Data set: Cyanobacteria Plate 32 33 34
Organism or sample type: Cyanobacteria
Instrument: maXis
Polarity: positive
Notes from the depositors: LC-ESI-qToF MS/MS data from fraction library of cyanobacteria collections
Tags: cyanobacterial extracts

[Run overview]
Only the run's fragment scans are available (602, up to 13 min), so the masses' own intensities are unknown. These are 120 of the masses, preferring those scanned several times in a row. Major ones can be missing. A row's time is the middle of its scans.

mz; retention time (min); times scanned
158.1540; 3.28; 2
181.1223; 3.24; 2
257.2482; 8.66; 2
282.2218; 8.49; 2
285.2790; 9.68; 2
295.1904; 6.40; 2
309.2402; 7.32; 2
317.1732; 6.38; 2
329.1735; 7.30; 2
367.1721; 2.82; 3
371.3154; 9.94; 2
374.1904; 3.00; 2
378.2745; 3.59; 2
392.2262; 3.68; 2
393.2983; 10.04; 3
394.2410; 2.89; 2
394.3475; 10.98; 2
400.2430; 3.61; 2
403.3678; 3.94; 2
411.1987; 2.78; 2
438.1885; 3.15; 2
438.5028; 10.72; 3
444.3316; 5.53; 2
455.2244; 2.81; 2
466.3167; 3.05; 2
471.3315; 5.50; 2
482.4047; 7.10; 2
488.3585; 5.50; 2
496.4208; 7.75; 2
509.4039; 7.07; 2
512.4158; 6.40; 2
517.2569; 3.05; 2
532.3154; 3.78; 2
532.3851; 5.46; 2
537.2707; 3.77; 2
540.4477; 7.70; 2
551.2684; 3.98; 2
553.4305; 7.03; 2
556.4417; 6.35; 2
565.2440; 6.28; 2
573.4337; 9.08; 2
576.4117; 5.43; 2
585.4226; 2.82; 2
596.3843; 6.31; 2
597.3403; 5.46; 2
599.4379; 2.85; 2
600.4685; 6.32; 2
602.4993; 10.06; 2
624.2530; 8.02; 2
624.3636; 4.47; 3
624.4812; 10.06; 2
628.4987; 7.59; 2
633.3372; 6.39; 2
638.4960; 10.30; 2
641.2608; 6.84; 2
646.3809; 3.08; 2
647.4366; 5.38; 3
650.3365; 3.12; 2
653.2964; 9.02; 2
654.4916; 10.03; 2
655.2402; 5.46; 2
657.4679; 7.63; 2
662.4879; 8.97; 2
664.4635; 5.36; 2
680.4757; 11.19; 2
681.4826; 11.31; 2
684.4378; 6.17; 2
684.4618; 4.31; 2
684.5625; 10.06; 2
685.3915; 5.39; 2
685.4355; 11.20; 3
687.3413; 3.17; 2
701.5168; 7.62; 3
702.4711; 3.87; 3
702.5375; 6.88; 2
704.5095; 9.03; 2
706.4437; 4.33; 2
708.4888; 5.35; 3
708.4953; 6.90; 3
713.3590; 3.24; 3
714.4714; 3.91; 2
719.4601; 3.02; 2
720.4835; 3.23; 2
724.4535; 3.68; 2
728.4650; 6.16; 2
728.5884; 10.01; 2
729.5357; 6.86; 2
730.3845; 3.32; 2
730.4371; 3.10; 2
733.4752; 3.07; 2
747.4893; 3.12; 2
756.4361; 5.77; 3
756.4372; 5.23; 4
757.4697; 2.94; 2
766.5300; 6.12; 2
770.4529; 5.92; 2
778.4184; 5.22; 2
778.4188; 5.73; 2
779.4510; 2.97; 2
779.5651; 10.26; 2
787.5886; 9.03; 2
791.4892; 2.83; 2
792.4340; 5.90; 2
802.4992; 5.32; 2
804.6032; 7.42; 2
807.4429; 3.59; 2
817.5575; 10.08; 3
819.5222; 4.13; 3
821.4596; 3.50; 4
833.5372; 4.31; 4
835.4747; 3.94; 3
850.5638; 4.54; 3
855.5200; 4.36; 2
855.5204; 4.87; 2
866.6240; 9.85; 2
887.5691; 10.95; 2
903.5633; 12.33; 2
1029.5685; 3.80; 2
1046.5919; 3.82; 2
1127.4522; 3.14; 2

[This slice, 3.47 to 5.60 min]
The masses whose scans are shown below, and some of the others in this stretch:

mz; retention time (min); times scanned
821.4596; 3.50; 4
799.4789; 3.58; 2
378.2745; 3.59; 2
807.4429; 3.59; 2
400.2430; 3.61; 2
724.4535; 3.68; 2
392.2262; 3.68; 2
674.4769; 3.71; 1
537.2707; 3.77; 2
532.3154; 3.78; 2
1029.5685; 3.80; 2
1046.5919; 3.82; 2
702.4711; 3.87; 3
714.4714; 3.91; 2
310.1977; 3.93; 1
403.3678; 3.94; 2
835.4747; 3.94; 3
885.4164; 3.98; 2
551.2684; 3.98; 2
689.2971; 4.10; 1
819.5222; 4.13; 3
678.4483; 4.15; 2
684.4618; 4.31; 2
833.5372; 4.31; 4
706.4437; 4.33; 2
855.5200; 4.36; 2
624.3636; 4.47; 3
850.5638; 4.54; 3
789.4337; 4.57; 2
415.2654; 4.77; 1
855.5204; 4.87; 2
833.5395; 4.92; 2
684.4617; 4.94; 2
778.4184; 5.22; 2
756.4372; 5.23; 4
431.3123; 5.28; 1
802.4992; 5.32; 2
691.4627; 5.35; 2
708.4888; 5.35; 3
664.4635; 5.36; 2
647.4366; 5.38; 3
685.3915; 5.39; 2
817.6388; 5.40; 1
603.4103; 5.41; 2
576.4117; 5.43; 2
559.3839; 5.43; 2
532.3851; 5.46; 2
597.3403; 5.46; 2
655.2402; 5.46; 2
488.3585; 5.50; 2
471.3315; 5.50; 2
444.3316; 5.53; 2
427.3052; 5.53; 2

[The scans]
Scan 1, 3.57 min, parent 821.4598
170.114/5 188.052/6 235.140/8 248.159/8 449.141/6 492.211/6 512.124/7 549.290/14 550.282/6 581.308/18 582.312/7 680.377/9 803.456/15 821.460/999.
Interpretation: C42H66N6NaO7S+; most likely C42H66N6O7S as [M+Na]+. No structure assigned. This ion alone may not settle the call. Estimated probability 0.82.
Peak formulas, by exact mass:
  512.124 = C21H23N5NaO7S+
  821.460 = precursor

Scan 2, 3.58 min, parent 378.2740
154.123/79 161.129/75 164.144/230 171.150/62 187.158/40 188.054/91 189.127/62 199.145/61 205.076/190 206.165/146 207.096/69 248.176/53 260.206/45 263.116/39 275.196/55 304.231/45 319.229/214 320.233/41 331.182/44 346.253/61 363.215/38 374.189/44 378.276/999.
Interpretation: Fragments with one fitting formula: 171.150 C9H19N2O+, 164.144 C11H18N+.

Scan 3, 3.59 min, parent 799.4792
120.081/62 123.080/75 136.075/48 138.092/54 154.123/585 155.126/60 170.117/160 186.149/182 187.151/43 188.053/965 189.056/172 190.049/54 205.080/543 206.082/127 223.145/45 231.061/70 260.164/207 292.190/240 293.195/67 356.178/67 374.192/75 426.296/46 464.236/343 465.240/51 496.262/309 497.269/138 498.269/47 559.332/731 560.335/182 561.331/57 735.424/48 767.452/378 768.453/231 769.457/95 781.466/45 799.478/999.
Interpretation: Comes out with scan 1, and together they fit one molecule, C42H66N6O7S, as [M+Na]+ there and [M+H]+ here. The ion is then C42H67N6O7S+.
Peak formulas, by exact mass:
  120.081 = C8H10N+
  123.080 = C8H11O+
  136.075 = C8H10NO+
  138.092 = C8H12NO+
  154.123 = C9H16NO+
  170.117 = C9H16NO2+
  186.149 = C10H20NO2+
  188.053 = C11H10NS+
  190.049 = C10H8NO3+
  205.080 = C11H13N2S+
  223.145 = C12H19N2O2+
  260.164 = C16H22NO2+
  292.190 = C17H26NO3+
  735.424 = C40H59N6O5S+
  767.452 = C41H63N6O6S+ (CH4O lost)
  781.466 = C42H65N6O6S+ (H2O lost)
  799.478 = precursor

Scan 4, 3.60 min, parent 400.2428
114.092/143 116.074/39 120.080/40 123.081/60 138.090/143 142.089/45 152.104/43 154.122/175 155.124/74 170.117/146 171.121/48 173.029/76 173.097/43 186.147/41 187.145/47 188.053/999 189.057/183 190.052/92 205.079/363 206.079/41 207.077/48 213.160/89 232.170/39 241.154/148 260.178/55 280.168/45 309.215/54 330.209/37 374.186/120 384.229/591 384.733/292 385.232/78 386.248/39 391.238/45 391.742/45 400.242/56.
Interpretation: Fragments with one fitting formula: 123.081 C8H11O+, 114.092 C6H12NO+.

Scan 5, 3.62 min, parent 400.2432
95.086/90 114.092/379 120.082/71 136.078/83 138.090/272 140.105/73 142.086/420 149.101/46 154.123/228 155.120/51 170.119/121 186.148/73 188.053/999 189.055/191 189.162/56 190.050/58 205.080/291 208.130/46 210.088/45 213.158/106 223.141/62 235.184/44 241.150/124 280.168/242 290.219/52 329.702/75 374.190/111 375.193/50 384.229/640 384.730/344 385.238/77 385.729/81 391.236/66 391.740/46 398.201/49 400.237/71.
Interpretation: Fragments with one fitting formula: 154.123 C9H16NO+, 114.092 C6H12NO+, 95.086 C7H11+.

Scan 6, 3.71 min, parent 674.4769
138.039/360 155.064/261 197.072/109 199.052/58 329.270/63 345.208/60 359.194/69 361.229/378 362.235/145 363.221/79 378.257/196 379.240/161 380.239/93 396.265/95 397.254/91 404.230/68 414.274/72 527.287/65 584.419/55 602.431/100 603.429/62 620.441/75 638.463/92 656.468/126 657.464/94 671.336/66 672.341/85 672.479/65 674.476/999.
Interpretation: Precursor loses H2O to 656.468, 3 H2O to 620.441.

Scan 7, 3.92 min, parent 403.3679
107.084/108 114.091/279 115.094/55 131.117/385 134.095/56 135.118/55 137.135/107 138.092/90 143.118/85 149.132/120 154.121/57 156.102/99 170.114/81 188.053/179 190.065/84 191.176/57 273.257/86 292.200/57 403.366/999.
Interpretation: C26H47N2O+; most likely C26H46N2O as [M+H]+. No structure assigned. This scan alone may not settle the call. Estimated probability 0.78.
Structure candidates for C26H46N2O [M+H]+, most likely first:
  Cyclovirobuxine D, CNC(C)C1C(O)CC2(C)C3CCC4C(C)(C)C(NC)CCC45CC35CCC12C, p=0.23
  not listed, p=0.77
Peak formulas, by exact mass:
  114.091 = C6H12NO+
  131.117 = C6H15N2O+
  138.092 = C8H12NO+
  143.118 = C7H15N2O+
  149.132 = C11H17+
  273.257 = C20H33+
  403.366 = precursor

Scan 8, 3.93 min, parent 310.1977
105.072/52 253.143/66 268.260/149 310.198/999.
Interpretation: Tentative composition C15H29NNaO4+. This ion alone may not settle the call.

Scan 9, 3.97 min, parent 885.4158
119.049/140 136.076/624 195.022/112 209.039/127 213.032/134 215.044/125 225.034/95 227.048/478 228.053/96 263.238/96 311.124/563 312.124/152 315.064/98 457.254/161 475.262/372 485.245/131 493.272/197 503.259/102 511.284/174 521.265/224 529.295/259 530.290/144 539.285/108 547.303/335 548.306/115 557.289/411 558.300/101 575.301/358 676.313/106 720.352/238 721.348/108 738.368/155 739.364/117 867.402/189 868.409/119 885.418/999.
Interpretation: Precursor loses H2O to 867.402. Fragments with one fitting formula: 136.076 C8H10NO+. Commonly read as 136.076 (tyrosine immonium), though other structures fit.

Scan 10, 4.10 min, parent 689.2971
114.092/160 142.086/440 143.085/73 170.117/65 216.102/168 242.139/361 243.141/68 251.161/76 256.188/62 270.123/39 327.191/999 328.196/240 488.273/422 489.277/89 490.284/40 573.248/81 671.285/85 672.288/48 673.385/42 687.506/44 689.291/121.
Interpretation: Fragments with one fitting formula: 143.085 C11H11+, 114.092 C6H12NO+. Candidate ion formulas, none certain: C40H41N4O7+, score 0.14.

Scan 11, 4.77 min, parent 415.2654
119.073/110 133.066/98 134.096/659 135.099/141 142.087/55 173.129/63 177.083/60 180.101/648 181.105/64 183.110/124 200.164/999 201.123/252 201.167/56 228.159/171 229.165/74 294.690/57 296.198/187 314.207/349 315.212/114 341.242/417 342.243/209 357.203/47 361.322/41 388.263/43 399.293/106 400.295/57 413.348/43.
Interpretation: Fragments with one fitting formula: 142.087 C7H12NO2+, 134.096 C9H12N+.

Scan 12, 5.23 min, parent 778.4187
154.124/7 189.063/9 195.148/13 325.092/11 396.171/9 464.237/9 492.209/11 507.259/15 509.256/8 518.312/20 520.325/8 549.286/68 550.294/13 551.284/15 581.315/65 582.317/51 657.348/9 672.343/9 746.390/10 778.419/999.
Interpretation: C40H61N5NaO7S+; most likely C40H61N5O7S as [M+Na]+. No structure assigned. This ion alone may not settle the call. Estimated probability 0.75.
Peak formulas, by exact mass:
  195.148 = C11H19N2O+
  746.390 = C39H57N5NaO6S+ (CH4O lost)
  778.419 = precursor

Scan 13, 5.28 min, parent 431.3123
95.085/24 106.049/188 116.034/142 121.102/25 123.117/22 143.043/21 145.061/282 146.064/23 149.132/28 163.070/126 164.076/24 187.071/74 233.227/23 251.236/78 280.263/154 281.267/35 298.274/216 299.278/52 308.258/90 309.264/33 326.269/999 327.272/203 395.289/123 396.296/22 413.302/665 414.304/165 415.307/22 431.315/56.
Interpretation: C22H43N2O6+; most likely C22H42N2O6 as [M+H]+. No structure assigned. Estimated probability 1.00. Class: Carboxylic acids and derivatives.
Structure candidates for C22H42N2O6 [M+H]+, most likely first:
  N-3-hydroxy-13-methyl-hexadecanoyl glycyl-serine, CC(C)CCCCCCCCCCCC(O)CC(=O)NCC(=O)NC(CO)C(=O)O, p=0.46
  CCCCCCCCCCCCCCC(O)CC(=O)NCC(=O)NC(CO)C(=O)O (in silico), p=0.04
  not listed, p=0.50
Peak formulas, by exact mass:
  106.049 = C3H8NO3+
  116.034 = C4H6NO3+
  145.061 = C5H9N2O3+
  187.071 = C7H11N2O4+
  251.236 = C17H31O+
  280.263 = C18H34NO+
  298.274 = C18H36NO2+
  308.258 = C19H34NO2+
  326.269 = C19H36NO3+
  395.289 = C22H39N2O4+ (2 H2O lost)
  413.302 = C22H41N2O5+ (H2O lost)
  431.315 = precursor

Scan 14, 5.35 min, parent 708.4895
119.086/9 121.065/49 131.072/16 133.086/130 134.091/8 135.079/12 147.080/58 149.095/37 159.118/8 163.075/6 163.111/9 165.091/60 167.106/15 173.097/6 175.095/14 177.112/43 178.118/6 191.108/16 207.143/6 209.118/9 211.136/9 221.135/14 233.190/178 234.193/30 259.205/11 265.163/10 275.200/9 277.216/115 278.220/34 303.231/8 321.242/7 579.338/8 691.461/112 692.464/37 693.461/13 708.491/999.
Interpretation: C36H70NO12+; most likely C36H66O12 as [M+NH4]+. No structure assigned. Estimated probability 0.95.
Structure candidates for C36H66O12 [M+NH4]+, most likely first:
  Octoxynol-11, CC(C)(C)CC(C)(C)c1ccc(OCCOCCOCCOCCOCCOCCOCCOCCOCCOCCOCCO)cc1, p=0.51
  CCCCCCCCc1ccc(OCCOCCOCCOCCOCCOCCOCCOCCOCCOCCOCCO)cc1, p=0.11
  not listed, p=0.38
Peak formulas, by exact mass:
  119.086 = C9H11+
  121.065 = C8H9O+
  133.086 = C6H13O3+
  147.080 = C10H11O+
  149.095 = C10H13O+
  163.111 = C11H15O+
  165.091 = C10H13O2+
  167.106 = C10H15O2+
  175.095 = C8H15O4+
  177.112 = C8H17O4+
  191.108 = C12H15O2+
  209.118 = C12H17O3+
  233.190 = C16H25O+
  259.205 = C18H27O+
  265.163 = C12H25O6+
  275.200 = C18H27O2+
  277.216 = C18H29O2+
  303.231 = C20H31O2+
  579.338 = C28H51O12+
  691.461 = C36H67O12+ (NH3 lost)
  708.491 = precursor

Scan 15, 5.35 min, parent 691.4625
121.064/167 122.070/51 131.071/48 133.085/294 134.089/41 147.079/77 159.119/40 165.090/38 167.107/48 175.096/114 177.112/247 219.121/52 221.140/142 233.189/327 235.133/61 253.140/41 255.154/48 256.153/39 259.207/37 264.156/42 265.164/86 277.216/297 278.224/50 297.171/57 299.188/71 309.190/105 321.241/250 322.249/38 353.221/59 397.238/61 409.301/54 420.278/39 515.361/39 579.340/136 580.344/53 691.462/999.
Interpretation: Elutes with scan 14, and together they fit one molecule, C36H66O12, as [M+NH4]+ there and [M+H]+ here. [M+H]+ of C36H66O12; a weak lead is Octoxynol-11, CC(C)(C)CC(C)(C)c1ccc(OCCOCCOCCOCCOCCOCCOCCOCCOCCOCCOCCO)cc1 or something close to it. Estimated probability 0.51.
Structure candidates for C36H66O12 [M+H]+, most likely first:
  Octoxynol-11, CC(C)(C)CC(C)(C)c1ccc(OCCOCCOCCOCCOCCOCCOCCOCCOCCOCCOCCO)cc1, p=0.34
  CCCCCCCCc1ccc(OCCOCCOCCOCCOCCOCCOCCOCCOCCOCCOCCO)cc1, p=0.11
  not listed, p=0.55
Peak formulas, by exact mass:
  121.064 = C8H9O+
  133.085 = C6H13O3+
  167.107 = C10H15O2+
  175.096 = C8H15O4+
  177.112 = C8H17O4+
  221.140 = C10H21O5+
  233.189 = C16H25O+
  235.133 = C14H19O3+
  259.207 = C18H27O+
  265.164 = C12H25O6+
  277.216 = C18H29O2+
  278.224 = C18H30O2+•
  297.171 = C16H25O5+
  309.190 = C14H29O7+
  321.241 = C20H33O3+
  322.249 = C20H34O3+•
  515.361 = C28H51O8+
  579.340 = C28H51O12+
  691.462 = precursor

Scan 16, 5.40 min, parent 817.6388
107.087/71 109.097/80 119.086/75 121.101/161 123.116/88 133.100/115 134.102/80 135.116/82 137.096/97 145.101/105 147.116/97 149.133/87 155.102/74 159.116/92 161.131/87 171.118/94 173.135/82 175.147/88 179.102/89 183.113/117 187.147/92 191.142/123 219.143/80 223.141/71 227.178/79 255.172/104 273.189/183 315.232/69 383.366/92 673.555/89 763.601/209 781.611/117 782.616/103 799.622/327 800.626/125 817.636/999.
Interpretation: Fragments with one fitting formula: 159.116 C12H15+, 149.133 C11H17+, 145.101 C11H13+, 123.116 C9H15+, 121.101 C9H13+, 119.086 C9H11+, 107.087 C8H11+.

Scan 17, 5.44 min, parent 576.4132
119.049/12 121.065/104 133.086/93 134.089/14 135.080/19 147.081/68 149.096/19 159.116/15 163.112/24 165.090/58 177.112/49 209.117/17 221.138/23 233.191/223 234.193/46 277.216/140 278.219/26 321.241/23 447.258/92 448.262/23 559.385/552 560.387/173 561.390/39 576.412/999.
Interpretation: Likely Anapoe-X-114, CC(C)(C)CC(C)(C)c1ccc(OCCOCCOCCOCCOCCOCCOCCOCCO)cc1 (C30H54O9, [M+NH4]+). Estimated probability 0.74.
Structure candidates for C30H54O9 [M+NH4]+, most likely first:
  Anapoe-X-114, CC(C)(C)CC(C)(C)c1ccc(OCCOCCOCCOCCOCCOCCOCCOCCO)cc1, p=0.74
  CCCCCCCCc1ccc(OCCOCCOCCOCCOCCOCCOCCOCCO)cc1, p=0.04
  not listed, p=0.22
Peak formulas, by exact mass:
  121.065 = C8H9O+
  133.086 = C6H13O3+
  147.081 = C10H11O+
  163.112 = C11H15O+
  165.090 = C10H13O2+
  177.112 = C8H17O4+
  221.138 = C10H21O5+
  233.191 = C16H25O+
  277.216 = C18H29O2+
  447.258 = C22H39O9+
  559.385 = C30H55O9+ (NH3 lost)
  576.412 = precursor

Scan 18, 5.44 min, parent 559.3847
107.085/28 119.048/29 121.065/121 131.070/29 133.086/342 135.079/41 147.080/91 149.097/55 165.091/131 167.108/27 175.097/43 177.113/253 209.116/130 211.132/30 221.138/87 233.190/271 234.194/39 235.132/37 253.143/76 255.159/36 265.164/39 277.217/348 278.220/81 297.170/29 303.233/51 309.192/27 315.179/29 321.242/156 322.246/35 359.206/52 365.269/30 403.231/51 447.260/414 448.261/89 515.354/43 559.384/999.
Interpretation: Elutes with scan 17, and together they fit one molecule, C30H54O9, as [M+NH4]+ there and [M+H]+ here. The ion is then C30H55O9+.
Structure candidates for C30H54O9 [M+H]+, most likely first:
  Anapoe-X-114, CC(C)(C)CC(C)(C)c1ccc(OCCOCCOCCOCCOCCOCCOCCOCCO)cc1, p=0.46
  not listed, p=0.54
Peak formulas, by exact mass:
  107.085 = C8H11+
  119.048 = C8H7O+
  121.065 = C8H9O+
  131.070 = C6H11O3+
  133.086 = C6H13O3+
  147.080 = C10H11O+
  149.097 = C10H13O+
  165.091 = C10H13O2+
  175.097 = C8H15O4+
  177.113 = C8H17O4+
  209.116 = C12H17O3+
  211.132 = C12H19O3+
  221.138 = C10H21O5+
  233.190 = C16H25O+
  235.132 = C14H19O3+
  253.143 = C14H21O4+
  255.159 = C14H23O4+
  265.164 = C12H25O6+
  277.217 = C18H29O2+
  297.170 = C16H25O5+
  303.233 = C20H31O2+
  309.192 = C14H29O7+
  315.179 = C16H27O6+
  321.242 = C20H33O3+
  359.206 = C18H31O7+
  365.269 = C22H37O4+
  403.231 = C20H35O8+
  447.260 = C22H39O9+
  559.384 = precursor

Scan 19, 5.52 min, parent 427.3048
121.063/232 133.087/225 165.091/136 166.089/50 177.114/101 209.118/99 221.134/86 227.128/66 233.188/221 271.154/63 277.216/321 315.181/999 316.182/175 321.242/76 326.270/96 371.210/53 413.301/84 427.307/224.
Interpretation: Likely CC(C)(C)CC(C)(C)c1ccc(OCCOCCOCCOCCOCCO)cc1 (C24H42O6, [M+H]+). Estimated probability 0.72. Class: Benzene and substituted derivatives.
Structure candidates for C24H42O6 [M+H]+, most likely first:
  CC(C)(C)CC(C)(C)c1ccc(OCCOCCOCCOCCOCCO)cc1, p=0.72
  not listed, p=0.28
Peak formulas, by exact mass:
  165.091 = C10H13O2+
  209.118 = C12H17O3+
  227.128 = C12H19O4+
  233.188 = C16H25O+
  271.154 = C14H23O5+
  277.216 = C18H29O2+
  315.181 = C16H27O6+
  321.242 = C20H33O3+
  427.307 = precursor

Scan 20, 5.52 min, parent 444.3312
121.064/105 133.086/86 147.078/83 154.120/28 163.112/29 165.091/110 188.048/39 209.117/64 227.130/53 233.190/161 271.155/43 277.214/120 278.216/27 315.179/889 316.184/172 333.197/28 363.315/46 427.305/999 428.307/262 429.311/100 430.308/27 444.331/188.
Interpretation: Elutes with scan 19, and together they fit one molecule, C24H42O6, as [M+H]+ there and [M+NH4]+ here. Likely CC(C)(C)CC(C)(C)c1ccc(OCCOCCOCCOCCOCCO)cc1 (C24H42O6, [M+NH4]+). Estimated probability 0.75. Class: Benzene and substituted derivatives.
Structure candidates for C24H42O6 [M+NH4]+, most likely first:
  CC(C)(C)CC(C)(C)c1ccc(OCCOCCOCCOCCOCCO)cc1, p=0.75
  CCCCCC(C)(C)c1ccc(OCCOCCOCCOCCOCCO)cc1, p=0.05
  not listed, p=0.20
Peak formulas, by exact mass:
  121.064 = C8H9O+
  165.091 = C10H13O2+
  209.117 = C12H17O3+
  233.190 = C16H25O+
  271.155 = C14H23O5+
  315.179 = C16H27O6+
  427.305 = C24H43O6+ (NH3 lost)
  444.331 = precursor

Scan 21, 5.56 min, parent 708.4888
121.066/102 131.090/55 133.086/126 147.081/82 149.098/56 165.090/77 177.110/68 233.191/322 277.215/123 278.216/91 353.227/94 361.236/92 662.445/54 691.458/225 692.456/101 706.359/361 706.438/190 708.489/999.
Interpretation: This mass peaks at the same time as that of scan 15, and the two masses fit one molecule, C36H66O12, as [M+H]+ there and [M+NH4]+ here. That would make the ion C36H70NO12+.
Structure candidates for C36H66O12 [M+NH4]+, most likely first:
  Octoxynol-11, CC(C)(C)CC(C)(C)c1ccc(OCCOCCOCCOCCOCCOCCOCCOCCOCCOCCOCCO)cc1, p=0.17
  CCCCCCCCc1ccc(OCCOCCOCCOCCOCCOCCOCCOCCOCCOCCOCCO)cc1, p=0.06
  not listed, p=0.77
Peak formulas, by exact mass:
  121.066 = C8H9O+
  133.086 = C6H13O3+
  147.081 = C10H11O+
  165.090 = C10H13O2+
  233.191 = C16H25O+
  277.215 = C18H29O2+
  353.227 = C27H29+
  361.236 = C22H33O4+
  662.445 = C34H64NO11+ (C2H6O lost)
  691.458 = C36H67O12+ (NH3 lost)
  692.456 = C35H66NO12+ (CH4 lost)
  708.489 = precursor

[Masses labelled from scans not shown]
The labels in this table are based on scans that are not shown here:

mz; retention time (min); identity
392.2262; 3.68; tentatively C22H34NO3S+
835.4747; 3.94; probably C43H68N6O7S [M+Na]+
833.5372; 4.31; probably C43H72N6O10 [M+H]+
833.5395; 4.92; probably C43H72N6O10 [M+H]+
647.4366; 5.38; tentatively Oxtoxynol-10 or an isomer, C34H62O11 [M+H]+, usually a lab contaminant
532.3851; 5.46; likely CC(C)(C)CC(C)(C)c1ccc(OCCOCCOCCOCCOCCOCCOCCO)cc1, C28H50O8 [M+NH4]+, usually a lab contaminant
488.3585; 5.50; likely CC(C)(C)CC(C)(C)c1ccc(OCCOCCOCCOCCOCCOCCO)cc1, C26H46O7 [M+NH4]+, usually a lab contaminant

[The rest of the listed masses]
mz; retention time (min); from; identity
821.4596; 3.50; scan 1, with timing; probably [M+Na]+ of the molecule that gives 799.4789 (C42H66N6O7S)
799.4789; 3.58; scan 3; probably C42H66N6O7S [M+H]+
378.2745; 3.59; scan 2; unassigned
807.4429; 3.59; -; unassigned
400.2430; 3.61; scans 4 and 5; unassigned
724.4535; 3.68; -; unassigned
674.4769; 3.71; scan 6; unassigned
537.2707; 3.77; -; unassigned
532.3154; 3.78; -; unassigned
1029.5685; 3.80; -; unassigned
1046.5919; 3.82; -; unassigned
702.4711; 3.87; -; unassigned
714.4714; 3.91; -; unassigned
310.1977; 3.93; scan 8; tentatively C15H29NNaO4+
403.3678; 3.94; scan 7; probably C26H46N2O [M+H]+
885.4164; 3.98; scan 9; unassigned
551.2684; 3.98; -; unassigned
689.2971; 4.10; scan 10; unassigned
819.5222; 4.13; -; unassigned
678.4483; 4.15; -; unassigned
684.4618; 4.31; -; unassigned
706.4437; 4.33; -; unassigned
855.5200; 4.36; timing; probably [M+Na]+ of the molecule that gives 833.5372 (C43H72N6O10)
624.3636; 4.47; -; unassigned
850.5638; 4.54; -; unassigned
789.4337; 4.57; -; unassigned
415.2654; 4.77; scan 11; unassigned
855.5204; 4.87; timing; probably [M+Na]+ of the molecule that gives 833.5395 (C43H72N6O10)
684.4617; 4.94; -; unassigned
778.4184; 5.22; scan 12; probably C40H61N5O7S [M+Na]+
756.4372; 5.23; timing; probably [M+H]+ of the molecule that gives 778.4184 (C40H61N5O7S)
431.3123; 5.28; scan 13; probably C22H42N2O6 [M+H]+
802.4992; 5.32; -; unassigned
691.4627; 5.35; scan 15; tentatively Octoxynol-11 or an isomer, C36H66O12 [M+H]+, usually a lab contaminant
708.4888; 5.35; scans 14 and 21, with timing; probably [M+NH4]+ of the molecule that gives 691.4627 (tentatively Octoxynol-11 or an isomer), usually a lab contaminant
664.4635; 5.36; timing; probably [M+NH4]+ of the molecule that gives 647.4366 (tentatively Oxtoxynol-10 or an isomer), usually a lab contaminant
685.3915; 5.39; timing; probably [M+K]+ of the molecule that gives 647.4366 (tentatively Oxtoxynol-10 or an isomer), usually a lab contaminant
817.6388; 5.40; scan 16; unassigned
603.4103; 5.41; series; likely an ethoxylated polymer, one of a series with steps of C2H4O
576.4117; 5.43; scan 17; likely Anapoe-X-114, C30H54O9 [M+NH4]+, usually a lab contaminant
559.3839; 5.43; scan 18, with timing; probably [M+H]+ of the molecule that gives 576.4117 (likely Anapoe-X-114), usually a lab contaminant
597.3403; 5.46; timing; probably [M+K]+ of the molecule that gives 576.4117 (likely Anapoe-X-114), usually a lab contaminant
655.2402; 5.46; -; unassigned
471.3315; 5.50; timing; probably [M+H]+ of the molecule that gives 488.3585 (C26H46O7), usually a lab contaminant
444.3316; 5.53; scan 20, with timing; probably [M+NH4]+ of the molecule that gives 427.3052 (likely CC(C)(C)CC(C)(C)c1ccc(OCCOCCOCCOCCOCCO)cc1), usually a lab contaminant
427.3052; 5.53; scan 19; likely CC(C)(C)CC(C)(C)c1ccc(OCCOCCOCCOCCOCCO)cc1, C24H42O6 [M+H]+, usually a lab contaminant

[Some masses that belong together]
- At 3.58 min, 2 masses probably come from one molecule, C42H66N6O7S: 799.4789 [M+H]+ and 821.4596 [M+Na]+.
- At 4.31 min, 2 masses probably come from one molecule, C43H72N6O10: 833.5372 [M+H]+ and 855.5200 [M+Na]+.
- At 4.92 min, 2 masses probably come from one molecule, C43H72N6O10: 833.5395 [M+H]+ and 855.5204 [M+Na]+.
- At 5.22 min, 2 masses probably come from one molecule, C40H61N5O7S: 778.4184 [M+Na]+ and 756.4372 [M+H]+.
- At 5.35 min, 2 masses probably come from one molecule, tentatively Octoxynol-11 or an isomer (C36H66O12), usually a lab contaminant: 691.4627 [M+H]+ and 708.4888 [M+NH4]+.
- At 5.38 min, 3 masses probably come from one molecule, tentatively Oxtoxynol-10 or an isomer (C34H62O11), usually a lab contaminant: 647.4366 [M+H]+, 664.4635 [M+NH4]+ and 685.3915 [M+K]+.
- At 5.43 min, 3 masses probably come from one molecule, likely Anapoe-X-114 (C30H54O9), usually a lab contaminant: 576.4117 [M+NH4]+, 559.3839 [M+H]+ and 597.3403 [M+K]+.
- At 5.50 min, 2 masses probably come from one molecule, likely CC(C)(C)CC(C)(C)c1ccc(OCCOCCOCCOCCOCCOCCO)cc1 (C26H46O7), usually a lab contaminant: 488.3585 [M+NH4]+ and 471.3315 [M+H]+.
- At 5.53 min, 2 masses probably come from one molecule, likely CC(C)(C)CC(C)(C)c1ccc(OCCOCCOCCOCCOCCO)cc1 (C24H42O6), usually a lab contaminant: 427.3052 [M+H]+ and 444.3316 [M+NH4]+.